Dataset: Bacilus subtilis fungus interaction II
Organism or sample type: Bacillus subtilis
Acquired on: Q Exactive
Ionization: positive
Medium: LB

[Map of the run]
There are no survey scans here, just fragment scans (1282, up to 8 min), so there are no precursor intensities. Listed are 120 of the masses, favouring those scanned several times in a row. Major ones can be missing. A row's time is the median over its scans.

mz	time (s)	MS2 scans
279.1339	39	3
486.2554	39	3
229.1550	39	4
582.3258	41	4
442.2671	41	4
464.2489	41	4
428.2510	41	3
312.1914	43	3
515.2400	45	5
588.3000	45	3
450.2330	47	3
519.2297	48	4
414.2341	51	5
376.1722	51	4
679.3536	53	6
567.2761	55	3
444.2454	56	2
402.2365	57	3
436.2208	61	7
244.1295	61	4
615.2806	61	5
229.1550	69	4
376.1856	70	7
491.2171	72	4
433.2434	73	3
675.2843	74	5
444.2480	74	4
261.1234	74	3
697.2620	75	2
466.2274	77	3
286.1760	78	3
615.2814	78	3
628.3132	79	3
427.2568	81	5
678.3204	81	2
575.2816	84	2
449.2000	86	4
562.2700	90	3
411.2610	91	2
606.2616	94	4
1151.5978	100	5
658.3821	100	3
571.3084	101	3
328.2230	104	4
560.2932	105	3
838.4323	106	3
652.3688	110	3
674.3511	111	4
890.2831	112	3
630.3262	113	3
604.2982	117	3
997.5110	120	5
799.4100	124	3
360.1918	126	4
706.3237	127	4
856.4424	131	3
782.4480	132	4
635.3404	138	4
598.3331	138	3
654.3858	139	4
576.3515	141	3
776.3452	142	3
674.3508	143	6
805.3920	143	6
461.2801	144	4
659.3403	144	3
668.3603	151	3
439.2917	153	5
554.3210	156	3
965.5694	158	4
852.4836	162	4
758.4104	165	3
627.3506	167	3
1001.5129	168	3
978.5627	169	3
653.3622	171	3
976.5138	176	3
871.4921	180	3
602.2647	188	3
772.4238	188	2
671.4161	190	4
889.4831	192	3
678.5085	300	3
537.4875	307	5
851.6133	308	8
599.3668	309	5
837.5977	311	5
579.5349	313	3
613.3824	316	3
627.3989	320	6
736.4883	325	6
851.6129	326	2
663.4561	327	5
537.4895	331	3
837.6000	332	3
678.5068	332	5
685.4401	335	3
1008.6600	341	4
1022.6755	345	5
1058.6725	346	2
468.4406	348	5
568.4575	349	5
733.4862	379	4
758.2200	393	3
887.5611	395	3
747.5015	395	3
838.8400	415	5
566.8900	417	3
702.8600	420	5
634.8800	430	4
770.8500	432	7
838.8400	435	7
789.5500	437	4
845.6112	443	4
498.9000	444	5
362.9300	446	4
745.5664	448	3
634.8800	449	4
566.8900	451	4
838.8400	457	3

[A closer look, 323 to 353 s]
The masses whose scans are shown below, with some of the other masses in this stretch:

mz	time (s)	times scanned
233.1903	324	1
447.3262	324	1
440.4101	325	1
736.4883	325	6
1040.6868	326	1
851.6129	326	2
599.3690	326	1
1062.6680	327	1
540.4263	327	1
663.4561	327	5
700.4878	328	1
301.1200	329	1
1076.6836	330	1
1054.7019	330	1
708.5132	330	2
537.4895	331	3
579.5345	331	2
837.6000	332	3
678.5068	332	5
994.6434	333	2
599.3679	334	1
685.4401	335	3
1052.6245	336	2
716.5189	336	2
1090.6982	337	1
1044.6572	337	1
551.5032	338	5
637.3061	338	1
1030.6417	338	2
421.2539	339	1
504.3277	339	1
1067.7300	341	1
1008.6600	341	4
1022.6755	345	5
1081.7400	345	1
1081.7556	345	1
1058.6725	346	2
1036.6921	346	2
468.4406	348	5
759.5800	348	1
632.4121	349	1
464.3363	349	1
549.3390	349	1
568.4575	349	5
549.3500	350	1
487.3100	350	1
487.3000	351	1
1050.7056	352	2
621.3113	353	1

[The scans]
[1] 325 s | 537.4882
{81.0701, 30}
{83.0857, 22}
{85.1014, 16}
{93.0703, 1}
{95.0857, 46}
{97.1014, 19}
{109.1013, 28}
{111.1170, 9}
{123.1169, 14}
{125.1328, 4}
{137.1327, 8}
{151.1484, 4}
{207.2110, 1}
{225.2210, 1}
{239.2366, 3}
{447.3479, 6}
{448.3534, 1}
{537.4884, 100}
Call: Level 4: C34H65O4+.
Assigned peaks: 81.0701: C6H9+; 83.0857: C6H11+; 85.1014: C6H13+; 95.0857: C7H11+; 97.1014: C7H13+; 109.1013: C8H13+; 111.1170: C8H15+; 123.1169: C9H15+; 125.1328: C9H17+; 137.1327: C10H17+; 151.1484: C11H19+; 239.2366: C16H31O+; 537.4884: C34H65O4+ (precursor)

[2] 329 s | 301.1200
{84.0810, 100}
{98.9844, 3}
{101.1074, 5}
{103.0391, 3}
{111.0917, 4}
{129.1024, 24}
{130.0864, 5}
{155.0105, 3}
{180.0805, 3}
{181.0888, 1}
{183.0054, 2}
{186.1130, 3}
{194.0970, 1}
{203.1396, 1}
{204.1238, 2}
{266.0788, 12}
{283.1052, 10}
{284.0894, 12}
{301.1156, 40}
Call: By mass alone: 130.0864 C6H12NO2+, 129.1024 C6H13N2O+, 101.1074 C5H13N2+, 84.0810 C5H10N+. Possible markers: 84.0810 (lysine or pipecolate immonium).

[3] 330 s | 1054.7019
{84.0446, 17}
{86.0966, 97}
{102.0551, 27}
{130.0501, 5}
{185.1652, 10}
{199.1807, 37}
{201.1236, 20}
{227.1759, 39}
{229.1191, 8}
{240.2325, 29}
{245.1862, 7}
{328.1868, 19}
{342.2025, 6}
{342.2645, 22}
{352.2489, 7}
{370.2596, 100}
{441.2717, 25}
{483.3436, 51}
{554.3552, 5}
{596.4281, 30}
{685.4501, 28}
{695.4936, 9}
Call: Tentatively CCC(C)CCCCCCCCC(O)CC(=O)NC(CCC(=O)O)C(=O)NC(CC(C)C)C(=O)NC(CC(C)C)C(=O)NC(C(=O)NC(CC(=O)O)C(=O)NC(CC(C)C)C(=O)NC(CC(C)C)C(=O)O)C(C)C or a related isomer (C53H95N7O14, [M+H]+). Confidence 0.52. Class: Carboxylic acids and derivatives.
Chance of each structure for C53H95N7O14 [M+H]+: CCC(C)CCCCCCCCC(O)CC(=O)NC(CCC(=O)O)C(=O)NC(CC(C)C)C(=O)NC(CC(C)C)C(=O)NC(C(=O)NC(CC(=O)O)C(=O)NC(CC(C)C)C(=O)NC(CC(C)C)C(=O)O)C(C)C: 19%; CC(C)CCCCCCCCCC(O)CC(=O)NC(CCC(=O)O)C(=O)NC(CC(C)C)C(=O)NC(CC(C)C)C(=O)NC(C(=O)NC(CC(=O)O)C(=O)NC(CC(C)C)C(=O)NC(CC(C)C)C(=O)O)C(C)C: 12%; Gageostatin B, CCC(C)CC(C)CCCCCC(O)CC(=O)NC(CCC(=O)O)C(=O)NC(CC(C)C)C(=O)NC(CC(C)C)C(=O)NC(C(=O)NC(CC(=O)O)C(=O)NC(CC(C)C)C(=O)NC(CC(C)C)C(=O)O)C(C)C: 5%; not listed: 64%
Assigned peaks: 84.0446: C4H6NO+; 86.0966: C5H12N+; 102.0551: C4H8NO2+; 130.0501: C5H8NO3+; 185.1652: C10H21N2O+; 199.1807: C11H23N2O+; 201.1236: C9H17N2O3+; 227.1759: C12H23N2O2+; 240.2325: C15H30NO+; 245.1862: C12H25N2O3+; 328.1868: C15H26N3O5+; 342.2025: C16H28N3O5+

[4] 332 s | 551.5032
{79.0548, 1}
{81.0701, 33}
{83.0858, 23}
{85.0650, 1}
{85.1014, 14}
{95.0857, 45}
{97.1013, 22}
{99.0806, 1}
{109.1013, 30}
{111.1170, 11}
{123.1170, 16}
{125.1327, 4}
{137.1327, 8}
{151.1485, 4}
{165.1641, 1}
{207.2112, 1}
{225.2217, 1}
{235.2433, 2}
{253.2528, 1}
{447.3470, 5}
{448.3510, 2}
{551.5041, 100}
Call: Ion formula probably C35H67O4+. Confidence 0.70. Class: Glycerolipids.
Assigned peaks: 81.0701: C6H9+; 83.0858: C6H11+; 85.1014: C6H13+; 95.0857: C7H11+; 97.1013: C7H13+; 109.1013: C8H13+; 111.1170: C8H15+; 123.1170: C9H15+; 125.1327: C9H17+; 137.1327: C10H17+; 151.1485: C11H19+; 551.5041: C35H67O4+ (precursor)

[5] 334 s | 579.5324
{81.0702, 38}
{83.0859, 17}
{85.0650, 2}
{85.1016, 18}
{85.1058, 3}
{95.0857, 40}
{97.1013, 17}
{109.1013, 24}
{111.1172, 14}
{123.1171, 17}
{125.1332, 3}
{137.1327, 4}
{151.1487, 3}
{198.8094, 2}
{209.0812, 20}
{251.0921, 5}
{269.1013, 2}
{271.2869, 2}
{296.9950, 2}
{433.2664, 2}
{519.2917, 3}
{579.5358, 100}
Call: Ion C37H71O4+, likely [M+H-H2O]+ of C37H72O5; structure open. Confidence 0.84. Class: Glycerolipids.
Assigned peaks: 81.0702: C6H9+; 83.0859: C6H11+; 85.0650: C5H9O+; 85.1016: C6H13+; 95.0857: C7H11+; 97.1013: C7H13+; 109.1013: C8H13+; 111.1172: C8H15+; 123.1171: C9H15+; 125.1332: C9H17+; 137.1327: C10H17+; 151.1487: C11H19+; 579.5358: C37H71O4+ (precursor)

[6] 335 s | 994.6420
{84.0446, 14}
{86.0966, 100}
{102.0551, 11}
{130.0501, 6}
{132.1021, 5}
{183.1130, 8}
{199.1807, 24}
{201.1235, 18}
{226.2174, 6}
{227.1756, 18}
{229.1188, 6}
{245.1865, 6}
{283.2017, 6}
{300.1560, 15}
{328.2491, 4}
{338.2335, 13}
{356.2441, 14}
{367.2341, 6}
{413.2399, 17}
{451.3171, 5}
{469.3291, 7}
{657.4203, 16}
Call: Ion C50H88N7O13+, likely [M+H]+ of C50H87N7O13; structure open. Confidence 0.95. Class: Peptidomimetics.
Chance of each structure for C50H87N7O13 [M+H]+: CC(C)CCCCCCCCC1CC(=O)NC(CCC(=O)O)C(=O)NC(CC(C)C)C(=O)NC(CC(C)C)C(=O)NC(C)C(=O)NC(CC(=O)O)C(=O)NC(CC(C)C)C(=O)NC(CC(C)C)C(=O)O1 (in silico): 8%; CCCCCCCCCCCC1CC(=O)NC(CCC(=O)O)C(=O)NC(CC(C)C)C(=O)NC(CC(C)C)C(=O)NC(C)C(=O)NC(CC(=O)O)C(=O)NC(CC(C)C)C(=O)NC(CC(C)C)C(=O)O1 (in silico): 3%; not listed: 89%
Assigned peaks: 84.0446: C4H6NO+; 86.0966: C5H12N+; 102.0551: C4H8NO2+; 130.0501: C5H8NO3+; 132.1021: C6H14NO2+; 183.1130: C9H15N2O2+; 199.1807: C11H23N2O+; 201.1235: C9H17N2O3+; 226.2174: C14H28NO+; 227.1756: C12H23N2O2+; 229.1188: C10H17N2O4+; 245.1865: C12H25N2O3+; 283.2017: C15H27N2O3+

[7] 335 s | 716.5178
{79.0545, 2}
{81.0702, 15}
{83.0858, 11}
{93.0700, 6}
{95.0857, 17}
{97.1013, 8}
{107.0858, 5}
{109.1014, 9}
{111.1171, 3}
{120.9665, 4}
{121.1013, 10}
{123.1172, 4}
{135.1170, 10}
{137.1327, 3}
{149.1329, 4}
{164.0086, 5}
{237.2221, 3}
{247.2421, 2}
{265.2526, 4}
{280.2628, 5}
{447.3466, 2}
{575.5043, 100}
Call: By mass alone: 135.1170 C10H15+, 121.1013 C9H13+, 109.1014 C8H13+, 97.1013 C7H13+, 95.0857 C7H11+, 93.0700 C7H9+, 83.0858 C6H11+, 81.0702 C6H9+.

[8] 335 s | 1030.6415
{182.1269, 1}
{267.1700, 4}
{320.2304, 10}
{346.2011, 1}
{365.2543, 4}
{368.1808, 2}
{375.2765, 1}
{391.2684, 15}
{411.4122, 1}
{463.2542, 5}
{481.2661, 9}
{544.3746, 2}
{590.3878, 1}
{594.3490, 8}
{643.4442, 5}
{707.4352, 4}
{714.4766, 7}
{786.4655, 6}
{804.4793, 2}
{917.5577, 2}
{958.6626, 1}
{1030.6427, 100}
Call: Ion C51H89N7NaO13+, likely [M+Na]+ of C51H89N7O13; structure open. Confidence 0.99.
Chance of each structure for C51H89N7O13 [M+Na]+: Surfactin A, CC(C)CCCCCCCC1CC(=O)NC(CCC(=O)O)C(=O)NC(CC(C)C)C(=O)NC(CC(C)C)C(=O)NC(C(C)C)C(=O)NC(CC(=O)O)C(=O)NC(CC(C)C)C(=O)NC(CC(C)C)C(=O)O1: 17%; CCC(C)C1NC(=O)C(CC(C)C)NC(=O)C(CC(=O)O)NC(=O)C(C(C)C)NC(=O)C(CC(C)C)NC(=O)C(CC(C)C)NC(=O)C(CCC(=O)O)NC(=O)CC(CCCCCCCC(C)C)OC1=O: 8%; CCC(C)CCCCCCC1CC(=O)NC(CCC(=O)O)C(=O)NC(CC(C)C)C(=O)NC(CC(C)C)C(=O)NC(C(C)C)C(=O)NC(CC(=O)O)C(=O)NC(CC(C)C)C(=O)NC(CC(C)C)C(=O)O1: 8%; CCC(C)CCCCCCC1CC(=O)NC(CCC(=O)O)C(=O)NC(CC(C)C)C(=O)NC(CC(C)C)C(=O)NC(C(C)C)C(=O)NC(CC(=O)O)C(=O)NC(CC(C)C)C(=O)NC(C(C)CC)C(=O)O1: 6%; Gageostatin C, CCC(C)CC(C)CCCC=CC(=O)NC(CCC(=O)O)C(=O)NC(CC(C)C)C(=O)NC(CC(C)C)C(=O)NC(C(=O)NC(CC(=O)O)C(=O)NC(CC(C)C)C(=O)NC(CC(C)C)C(=O)O)C(C)C: 3%; not listed: 58%
Assigned peaks: 182.1269: C7H17N3NaO+; 267.1700: C14H23N2O3+; 1030.6427: C51H89N7NaO13+ (precursor)

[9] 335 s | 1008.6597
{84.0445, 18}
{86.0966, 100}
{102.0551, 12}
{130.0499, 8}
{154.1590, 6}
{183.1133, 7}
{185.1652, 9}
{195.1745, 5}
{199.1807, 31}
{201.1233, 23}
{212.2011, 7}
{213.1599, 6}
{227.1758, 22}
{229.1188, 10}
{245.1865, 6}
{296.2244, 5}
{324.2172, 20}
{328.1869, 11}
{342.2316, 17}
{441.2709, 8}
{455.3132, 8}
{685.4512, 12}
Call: Elutes with scan 8, and together they fit one molecule, C51H89N7O13, as [M+Na]+ there and [M+H]+ here. So this ion is probably C51H90N7O13+.
Assigned peaks: 84.0445: C4H6NO+; 86.0966: C5H12N+; 102.0551: C4H8NO2+; 130.0499: C5H8NO3+; 154.1590: C10H20N+; 183.1133: C9H15N2O2+; 185.1652: C10H21N2O+; 195.1745: C13H23O+; 199.1807: C11H23N2O+; 201.1233: C9H17N2O3+; 212.2011: C13H26NO+; 213.1599: C11H21N2O2+; 227.1758: C12H23N2O2+; 229.1188: C10H17N2O4+; 245.1865: C12H25N2O3+; 324.2172: C18H30NO4+; 328.1869: C15H26N3O5+; 342.2316: C21H30N2O2+•

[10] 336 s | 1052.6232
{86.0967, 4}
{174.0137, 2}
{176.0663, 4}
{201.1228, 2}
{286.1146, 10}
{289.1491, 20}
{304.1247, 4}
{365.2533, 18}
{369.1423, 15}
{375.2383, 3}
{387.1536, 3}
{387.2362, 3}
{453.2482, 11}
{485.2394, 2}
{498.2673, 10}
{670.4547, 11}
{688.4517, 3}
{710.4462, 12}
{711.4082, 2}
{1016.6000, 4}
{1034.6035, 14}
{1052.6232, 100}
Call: Comes out with scan 8, and together they fit one molecule, C51H89N7O13, as [M+Na]+ there and [M+2Na-H]+ here. Without that clue: Precursor loses 2 H2O to 1016.6000. By mass alone: 86.0967 C5H12N+. Possible markers: 86.0967 (leucine or isoleucine immonium).

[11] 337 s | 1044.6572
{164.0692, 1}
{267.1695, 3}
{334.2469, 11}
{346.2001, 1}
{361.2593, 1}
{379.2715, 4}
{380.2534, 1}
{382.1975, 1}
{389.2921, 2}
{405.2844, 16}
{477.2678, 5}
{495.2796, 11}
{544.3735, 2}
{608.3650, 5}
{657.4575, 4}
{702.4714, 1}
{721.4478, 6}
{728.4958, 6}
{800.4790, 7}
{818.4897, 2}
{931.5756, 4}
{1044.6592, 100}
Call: Tentatively [Ile4]Surfactin, CCC(C)C1NC(=O)C(CC(C)C)NC(=O)C(CC(C)C)NC(=O)C(CCC(=O)O)NC(=O)CC(CCCCCCCC(C)C)OC(=O)C(CC(C)C)NC(=O)C(CC(C)C)NC(=O)C(CC(=O)O)NC1=O or a related isomer (C52H91N7O13, [M+Na]+). Confidence 0.52. Class: Peptidomimetics.
Assigned peaks: 164.0692: C7H11NNaO2+; 334.2469: C17H33N3NaO2+; 1044.6592: C52H91N7NaO13+ (precursor)

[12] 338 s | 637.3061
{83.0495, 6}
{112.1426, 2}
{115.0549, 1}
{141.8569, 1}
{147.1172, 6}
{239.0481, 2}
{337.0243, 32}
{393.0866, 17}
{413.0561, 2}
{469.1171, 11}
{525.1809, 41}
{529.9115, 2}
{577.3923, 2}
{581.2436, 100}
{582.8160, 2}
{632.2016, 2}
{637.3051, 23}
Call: [M+H]+ of C33H50O8P2; best candidate, uncertain: CC(C)(C)c1ccc(OP2(=O)OCC3(CO2)COP(=O)(Oc2ccc(C(C)(C)C)cc2C(C)(C)C)OC3)c(C(C)(C)C)c1. This scan alone may not settle the call. Confidence 0.60.
Chance of each structure for C33H50O8P2 [M+H]+: CC(C)(C)c1ccc(OP2(=O)OCC3(CO2)COP(=O)(Oc2ccc(C(C)(C)C)cc2C(C)(C)C)OC3)c(C(C)(C)C)c1: 60%; not listed: 40%
Assigned peaks: 83.0495: C5H7O+; 147.1172: C11H15+; 337.0243: C11H15O8P2+; 393.0866: C15H23O8P2+; 469.1171: C21H27O8P2+; 525.1809: C25H35O8P2+; 581.2436: C29H43O8P2+ (C4H8 lost); 637.3051: C33H51O8P2+ (precursor)

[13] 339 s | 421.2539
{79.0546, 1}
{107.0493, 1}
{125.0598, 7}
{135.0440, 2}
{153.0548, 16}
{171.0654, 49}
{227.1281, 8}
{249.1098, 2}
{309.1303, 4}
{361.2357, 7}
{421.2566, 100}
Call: Ion C22H38NaO6+, likely [M+Na]+ of C22H38O6; structure open. Confidence 0.77.
Assigned peaks: 125.0598: C7H9O2+; 135.0440: C8H7O2+; 153.0548: C8H9O3+; 171.0654: C8H11O4+; 227.1281: C12H19O4+; 249.1098: C12H18NaO4+; 309.1303: C14H22NaO6+; 361.2357: C20H34NaO4+ (C2H4O2 lost); 421.2566: C22H38NaO6+ (precursor)

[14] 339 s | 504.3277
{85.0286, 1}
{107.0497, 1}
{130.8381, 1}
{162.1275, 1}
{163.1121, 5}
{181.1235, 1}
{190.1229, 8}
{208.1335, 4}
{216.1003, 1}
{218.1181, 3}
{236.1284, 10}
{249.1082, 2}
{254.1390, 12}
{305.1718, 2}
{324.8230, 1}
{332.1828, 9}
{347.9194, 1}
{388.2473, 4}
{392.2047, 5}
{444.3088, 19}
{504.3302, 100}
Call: Ion formula probably C27H47NNaO6+. Confidence 0.61.
Assigned peaks: 107.0497: C7H7O+; 162.1275: C11H16N+; 163.1121: C11H15O+; 190.1229: C12H16NO+; 208.1335: C12H18NO2+; 216.1003: C11H15NNaO2+; 218.1181: C13H16NO2+; 236.1284: C13H18NO3+; 254.1390: C13H20NO4+; 305.1718: C16H26NaO4+; 332.1828: C17H27NNaO4+; 388.2473: C21H35NNaO4+; 392.2047: C19H31NNaO6+; 444.3088: C25H43NNaO4+ (C2H4O2 lost); 504.3302: C27H47NNaO6+ (precursor)

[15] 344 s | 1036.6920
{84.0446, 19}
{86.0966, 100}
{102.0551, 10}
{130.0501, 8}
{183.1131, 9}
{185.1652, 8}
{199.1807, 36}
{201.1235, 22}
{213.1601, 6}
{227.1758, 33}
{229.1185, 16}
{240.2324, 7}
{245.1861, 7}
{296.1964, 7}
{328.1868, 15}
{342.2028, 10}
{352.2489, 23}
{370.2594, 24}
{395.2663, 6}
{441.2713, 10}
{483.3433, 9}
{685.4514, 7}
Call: Ion C53H94N7O13+, likely [M+H]+ of C53H93N7O13; structure open. Confidence 1.00. Class: Peptidomimetics.
Assigned peaks: 84.0446: C4H6NO+; 86.0966: C5H12N+; 102.0551: C4H8NO2+; 130.0501: C5H8NO3+; 183.1131: C9H15N2O2+; 185.1652: C10H21N2O+; 199.1807: C11H23N2O+; 201.1235: C9H17N2O3+; 213.1601: C11H21N2O2+; 227.1758: C12H23N2O2+; 229.1185: C10H17N2O4+; 240.2324: C15H30NO+; 245.1861: C12H25N2O3+; 296.1964: C15H26N3O3+; 328.1868: C15H26N3O5+; 395.2663: C20H35N4O4+

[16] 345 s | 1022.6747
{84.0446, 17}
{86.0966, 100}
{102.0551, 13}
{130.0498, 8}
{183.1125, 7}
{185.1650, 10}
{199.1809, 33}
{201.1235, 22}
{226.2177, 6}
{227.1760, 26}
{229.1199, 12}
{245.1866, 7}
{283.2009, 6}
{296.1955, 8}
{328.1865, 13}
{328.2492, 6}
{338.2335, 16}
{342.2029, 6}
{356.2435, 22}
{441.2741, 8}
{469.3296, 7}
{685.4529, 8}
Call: Ion C52H92N7O13+, likely [M+H]+ of C52H91N7O13; structure open. Confidence 1.00. Class: Peptidomimetics.
Assigned peaks: 84.0446: C4H6NO+; 86.0966: C5H12N+; 102.0551: C4H8NO2+; 130.0498: C5H8NO3+; 183.1125: C9H15N2O2+; 185.1650: C10H21N2O+; 199.1809: C11H23N2O+; 201.1235: C9H17N2O3+; 226.2177: C14H28NO+; 227.1760: C12H23N2O2+; 229.1199: C11H13N6+; 245.1866: C12H25N2O3+; 328.1865: C15H26N3O5+

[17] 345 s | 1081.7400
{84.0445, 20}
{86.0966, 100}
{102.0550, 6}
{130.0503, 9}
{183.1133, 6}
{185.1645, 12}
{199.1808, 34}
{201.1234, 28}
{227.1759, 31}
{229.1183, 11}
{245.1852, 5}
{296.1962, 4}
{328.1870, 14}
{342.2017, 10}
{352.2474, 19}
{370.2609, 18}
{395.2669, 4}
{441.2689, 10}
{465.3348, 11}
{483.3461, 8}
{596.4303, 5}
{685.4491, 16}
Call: By mass alone: 130.0503 C5H8NO3+, 102.0550 C4H8NO2+, 86.0966 C5H12N+, 84.0445 C4H6NO+. Possible markers: 86.0966 (leucine or isoleucine immonium), 84.0445 (glutamate or glutamine fragment).

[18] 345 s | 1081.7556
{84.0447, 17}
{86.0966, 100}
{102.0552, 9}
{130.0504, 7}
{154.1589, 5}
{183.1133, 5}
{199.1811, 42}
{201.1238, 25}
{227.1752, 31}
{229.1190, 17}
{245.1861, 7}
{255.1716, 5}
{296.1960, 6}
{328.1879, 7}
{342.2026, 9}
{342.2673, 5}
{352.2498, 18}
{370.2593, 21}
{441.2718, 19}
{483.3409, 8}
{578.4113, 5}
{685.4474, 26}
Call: By mass alone: 154.1589 C10H20N+, 130.0504 C5H8NO3+, 102.0552 C4H8NO2+, 86.0966 C5H12N+, 84.0447 C4H6NO+. Possible markers: 86.0966 (leucine or isoleucine immonium), 84.0447 (glutamate or glutamine fragment).

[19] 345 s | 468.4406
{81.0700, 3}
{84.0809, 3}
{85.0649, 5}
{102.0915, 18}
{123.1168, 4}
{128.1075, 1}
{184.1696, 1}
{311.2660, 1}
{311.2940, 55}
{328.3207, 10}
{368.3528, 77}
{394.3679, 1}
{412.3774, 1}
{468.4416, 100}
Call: Likely CCCCCCCCCCCCCCCCCC(=O)OCCN1C(C)(C)CC(O)CC1(C)C or a close isomer (C29H57NO3, [M+H]+). Confidence 0.71. Class: Fatty Acyls.
Assigned peaks: 84.0809: C5H10N+; 85.0649: C5H9O+; 102.0915: C5H12NO+; 123.1168: C9H15+; 311.2940: C20H39O2+; 328.3207: C20H42NO2+; 368.3528: C23H46NO2+; 468.4416: C29H58NO3+ (precursor)

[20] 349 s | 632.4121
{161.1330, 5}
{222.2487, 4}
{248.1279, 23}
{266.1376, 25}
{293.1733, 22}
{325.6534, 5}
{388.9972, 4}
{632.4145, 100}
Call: Ion formula probably C34H59NNaO8+. This scan alone may not settle the call. Confidence 0.57.
Assigned peaks: 161.1330: C12H17+; 248.1279: C14H18NO3+; 266.1376: C12H21NNaO4+; 293.1733: C15H26NaO4+; 632.4145: C34H59NNaO8+ (precursor)

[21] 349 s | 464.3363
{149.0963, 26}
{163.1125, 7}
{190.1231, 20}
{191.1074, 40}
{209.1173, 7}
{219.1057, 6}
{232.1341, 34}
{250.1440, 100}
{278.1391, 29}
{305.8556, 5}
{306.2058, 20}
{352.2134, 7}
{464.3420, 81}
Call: Formula candidates: C27H46NO5+ 0.87. If right, neutral C27H45NO5, [M+H]+. If C27H46NO5+: fragment formulas: 352.2134 C19H30NO5+, 306.2058 C18H28NO3+, 278.1391 C15H20NO4+, 250.1440 C14H20NO3+, 232.1341 C14H18NO2+, 209.1173 C12H17O3+, 191.1074 C12H15O2+, 190.1231 C12H16NO+, 163.1125 C11H15O+, 149.0963 C10H13O+.

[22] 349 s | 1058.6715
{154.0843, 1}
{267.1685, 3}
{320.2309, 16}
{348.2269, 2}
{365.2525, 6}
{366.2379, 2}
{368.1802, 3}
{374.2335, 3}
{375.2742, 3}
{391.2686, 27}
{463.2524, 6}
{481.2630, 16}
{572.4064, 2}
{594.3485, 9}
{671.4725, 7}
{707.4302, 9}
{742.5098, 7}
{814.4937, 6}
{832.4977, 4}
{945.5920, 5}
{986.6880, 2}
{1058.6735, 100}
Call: Comes out with scan 15, and the two masses fit one molecule, C53H93N7O13, as [M+H]+ there and [M+Na]+ here. The ion is then C53H93N7NaO13+.
Assigned peaks: 267.1685: C12H24N2NaO3+; 348.2269: C17H31N3NaO3+; 1058.6735: C53H93N7NaO13+ (precursor)

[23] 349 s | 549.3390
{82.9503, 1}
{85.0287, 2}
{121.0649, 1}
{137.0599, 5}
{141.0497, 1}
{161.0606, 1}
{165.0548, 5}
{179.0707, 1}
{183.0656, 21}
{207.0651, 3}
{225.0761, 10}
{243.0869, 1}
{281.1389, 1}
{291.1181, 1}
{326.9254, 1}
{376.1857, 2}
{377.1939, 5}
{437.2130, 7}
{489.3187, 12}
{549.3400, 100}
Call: Precursor loses C2H4O2 to 489.3187. By mass alone: 85.0287 C4H5O2+. Formula candidates: C27H53N2O5S2+ 0.14.

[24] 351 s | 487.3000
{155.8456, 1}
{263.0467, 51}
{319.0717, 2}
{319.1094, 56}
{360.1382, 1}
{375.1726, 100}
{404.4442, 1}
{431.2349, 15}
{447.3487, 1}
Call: [M+H]+ of C29H43O4P; best candidate, uncertain: CC(C)(C)c1cc2c(c(C(C)(C)C)c1)OP(=O)(O)Oc1c(cc(C(C)(C)C)cc1C(C)(C)C)C2. Confidence 0.54. Class: Organic phosphoric acids and derivatives.
Chance of each structure for C29H43O4P [M+H]+: CC(C)(C)c1cc2c(c(C(C)(C)C)c1)OP(=O)(O)Oc1c(cc(C(C)(C)C)cc1C(C)(C)C)C2: 54%; CC(C)(C)c1ccc2c(C(C)(C)C)c1Cc1c(C(C)(C)C)ccc(c1C(C)(C)C)OP(=O)(O)O2: 4%; COP1(=O)Oc2c(cc(C(C)(C)C)cc2C(C)(C)C)-c2cc(C(C)(C)C)cc(C(C)(C)C)c2O1: 4%; CC(C)(C)c1cc2c(c(C(C)(C)C)c1)Cc1c(cc(C(C)(C)C)cc1C(C)(C)C)OP(=O)(O)O2: 4%; not listed: 34%
Assigned peaks: 263.0467: C13H12O4P+; 319.1094: C17H20O4P+; 375.1726: C21H28O4P+; 431.2349: C25H36O4P+ (C4H8 lost)

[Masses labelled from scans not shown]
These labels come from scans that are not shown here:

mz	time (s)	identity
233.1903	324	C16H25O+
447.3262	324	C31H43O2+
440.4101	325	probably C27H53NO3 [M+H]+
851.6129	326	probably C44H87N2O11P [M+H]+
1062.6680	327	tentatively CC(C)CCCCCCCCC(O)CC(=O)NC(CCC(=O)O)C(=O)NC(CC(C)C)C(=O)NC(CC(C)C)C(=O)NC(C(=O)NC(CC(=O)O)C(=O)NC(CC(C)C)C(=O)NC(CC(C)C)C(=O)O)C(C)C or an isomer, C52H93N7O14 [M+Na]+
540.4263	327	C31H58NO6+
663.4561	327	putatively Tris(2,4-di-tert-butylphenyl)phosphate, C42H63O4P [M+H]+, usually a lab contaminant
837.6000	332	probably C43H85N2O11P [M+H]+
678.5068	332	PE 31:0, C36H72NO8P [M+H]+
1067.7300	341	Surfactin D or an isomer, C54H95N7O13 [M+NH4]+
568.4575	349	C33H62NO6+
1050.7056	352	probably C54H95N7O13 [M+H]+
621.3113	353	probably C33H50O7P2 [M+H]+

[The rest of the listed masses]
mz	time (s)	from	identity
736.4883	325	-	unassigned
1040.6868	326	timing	probably [M+H]+ of the molecule that gives 1062.6680 (C52H93N7O14)
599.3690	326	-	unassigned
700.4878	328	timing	probably [M+Na]+ of the molecule that gives 678.5068 (PE 31:0)
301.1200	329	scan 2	unassigned
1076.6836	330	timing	probably [M+Na]+ of the molecule that gives 1054.7019 (C53H95N7O14)
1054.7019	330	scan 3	tentatively CCC(C)CCCCCCCCC(O)CC(=O)NC(CCC(=O)O)C(=O)NC(CC(C)C)C(=O)NC(CC(C)C)C(=O)NC(C(=O)NC(CC(=O)O)C(=O)NC(CC(C)C)C(=O)NC(CC(C)C)C(=O)O)C(C)C or an isomer, C53H95N7O14 [M+H]+
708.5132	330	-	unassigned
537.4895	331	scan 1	C34H65O4+
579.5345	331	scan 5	probably C37H72O5 [M+H-H2O]+
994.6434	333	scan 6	probably C50H87N7O13 [M+H]+
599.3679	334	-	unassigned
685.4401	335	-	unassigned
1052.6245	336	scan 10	unassigned
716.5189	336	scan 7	unassigned
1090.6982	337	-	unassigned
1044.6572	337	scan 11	tentatively [Ile4]Surfactin or an isomer, C52H91N7O13 [M+Na]+
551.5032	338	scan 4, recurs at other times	tentatively C35H67O4+ (perhaps background, or a peak's tail)
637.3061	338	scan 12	tentatively CC(C)(C)c1ccc(OP2(=O)OCC3(CO2)COP(=O)(Oc2ccc(C(C)(C)C)cc2C(C)(C)C)OC3)c(C(C)(C)C)c1, C33H50O8P2 [M+H]+, usually a lab contaminant
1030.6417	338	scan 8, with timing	probably [M+Na]+ of the molecule that gives 1008.6600 (C51H89N7O13)
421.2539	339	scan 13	probably C22H38O6 [M+Na]+
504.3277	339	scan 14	tentatively C27H47NNaO6+
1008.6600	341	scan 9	probably C51H89N7O13 [M+H]+
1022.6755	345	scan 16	probably C52H91N7O13 [M+H]+
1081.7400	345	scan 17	unassigned
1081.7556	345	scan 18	unassigned
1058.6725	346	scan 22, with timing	probably [M+Na]+ of the molecule that gives 1036.6921 (C53H93N7O13)
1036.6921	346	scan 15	probably C53H93N7O13 [M+H]+
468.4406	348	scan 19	likely CCCCCCCCCCCCCCCCCC(=O)OCCN1C(C)(C)CC(O)CC1(C)C or an isomer, C29H57NO3 [M+H]+, usually a lab contaminant
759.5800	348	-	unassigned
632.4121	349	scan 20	tentatively C34H59NNaO8+
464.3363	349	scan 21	unassigned
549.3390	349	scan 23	unassigned
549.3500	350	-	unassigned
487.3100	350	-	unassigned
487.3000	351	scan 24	tentatively CC(C)(C)c1cc2c(c(C(C)(C)C)c1)OP(=O)(O)Oc1c(cc(C(C)(C)C)cc1C(C)(C)C)C2, C29H43O4P [M+H]+, usually a lab contaminant

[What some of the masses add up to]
- At 327 s, 2 masses probably come from one molecule, tentatively CC(C)CCCCCCCCC(O)CC(=O)NC(CCC(=O)O)C(=O)NC(CC(C)C)C(=O)NC(CC(C)C)C(=O)NC(C(=O)NC(CC(=O)O)C(=O)NC(CC(C)C)C(=O)NC(CC(C)C)C(=O)O)C(C)C or an isomer (C52H93N7O14): 1062.6680 [M+Na]+ and 1040.6868 [M+H]+.
- At 330 s, 2 masses probably come from one molecule, tentatively CCC(C)CCCCCCCCC(O)CC(=O)NC(CCC(=O)O)C(=O)NC(CC(C)C)C(=O)NC(CC(C)C)C(=O)NC(C(=O)NC(CC(=O)O)C(=O)NC(CC(C)C)C(=O)NC(CC(C)C)C(=O)O)C(C)C or an isomer (C53H95N7O14): 1054.7019 [M+H]+ and 1076.6836 [M+Na]+.
- At 332 s, 2 masses probably come from one molecule, PE 31:0 (C36H72NO8P): 678.5068 [M+H]+ and 700.4878 [M+Na]+.
- At 341 s, 2 masses probably come from one molecule, C51H89N7O13: 1008.6600 [M+H]+ and 1030.6417 [M+Na]+.
- At 346 s, 2 masses probably come from one molecule, C53H93N7O13: 1036.6921 [M+H]+ and 1058.6725 [M+Na]+.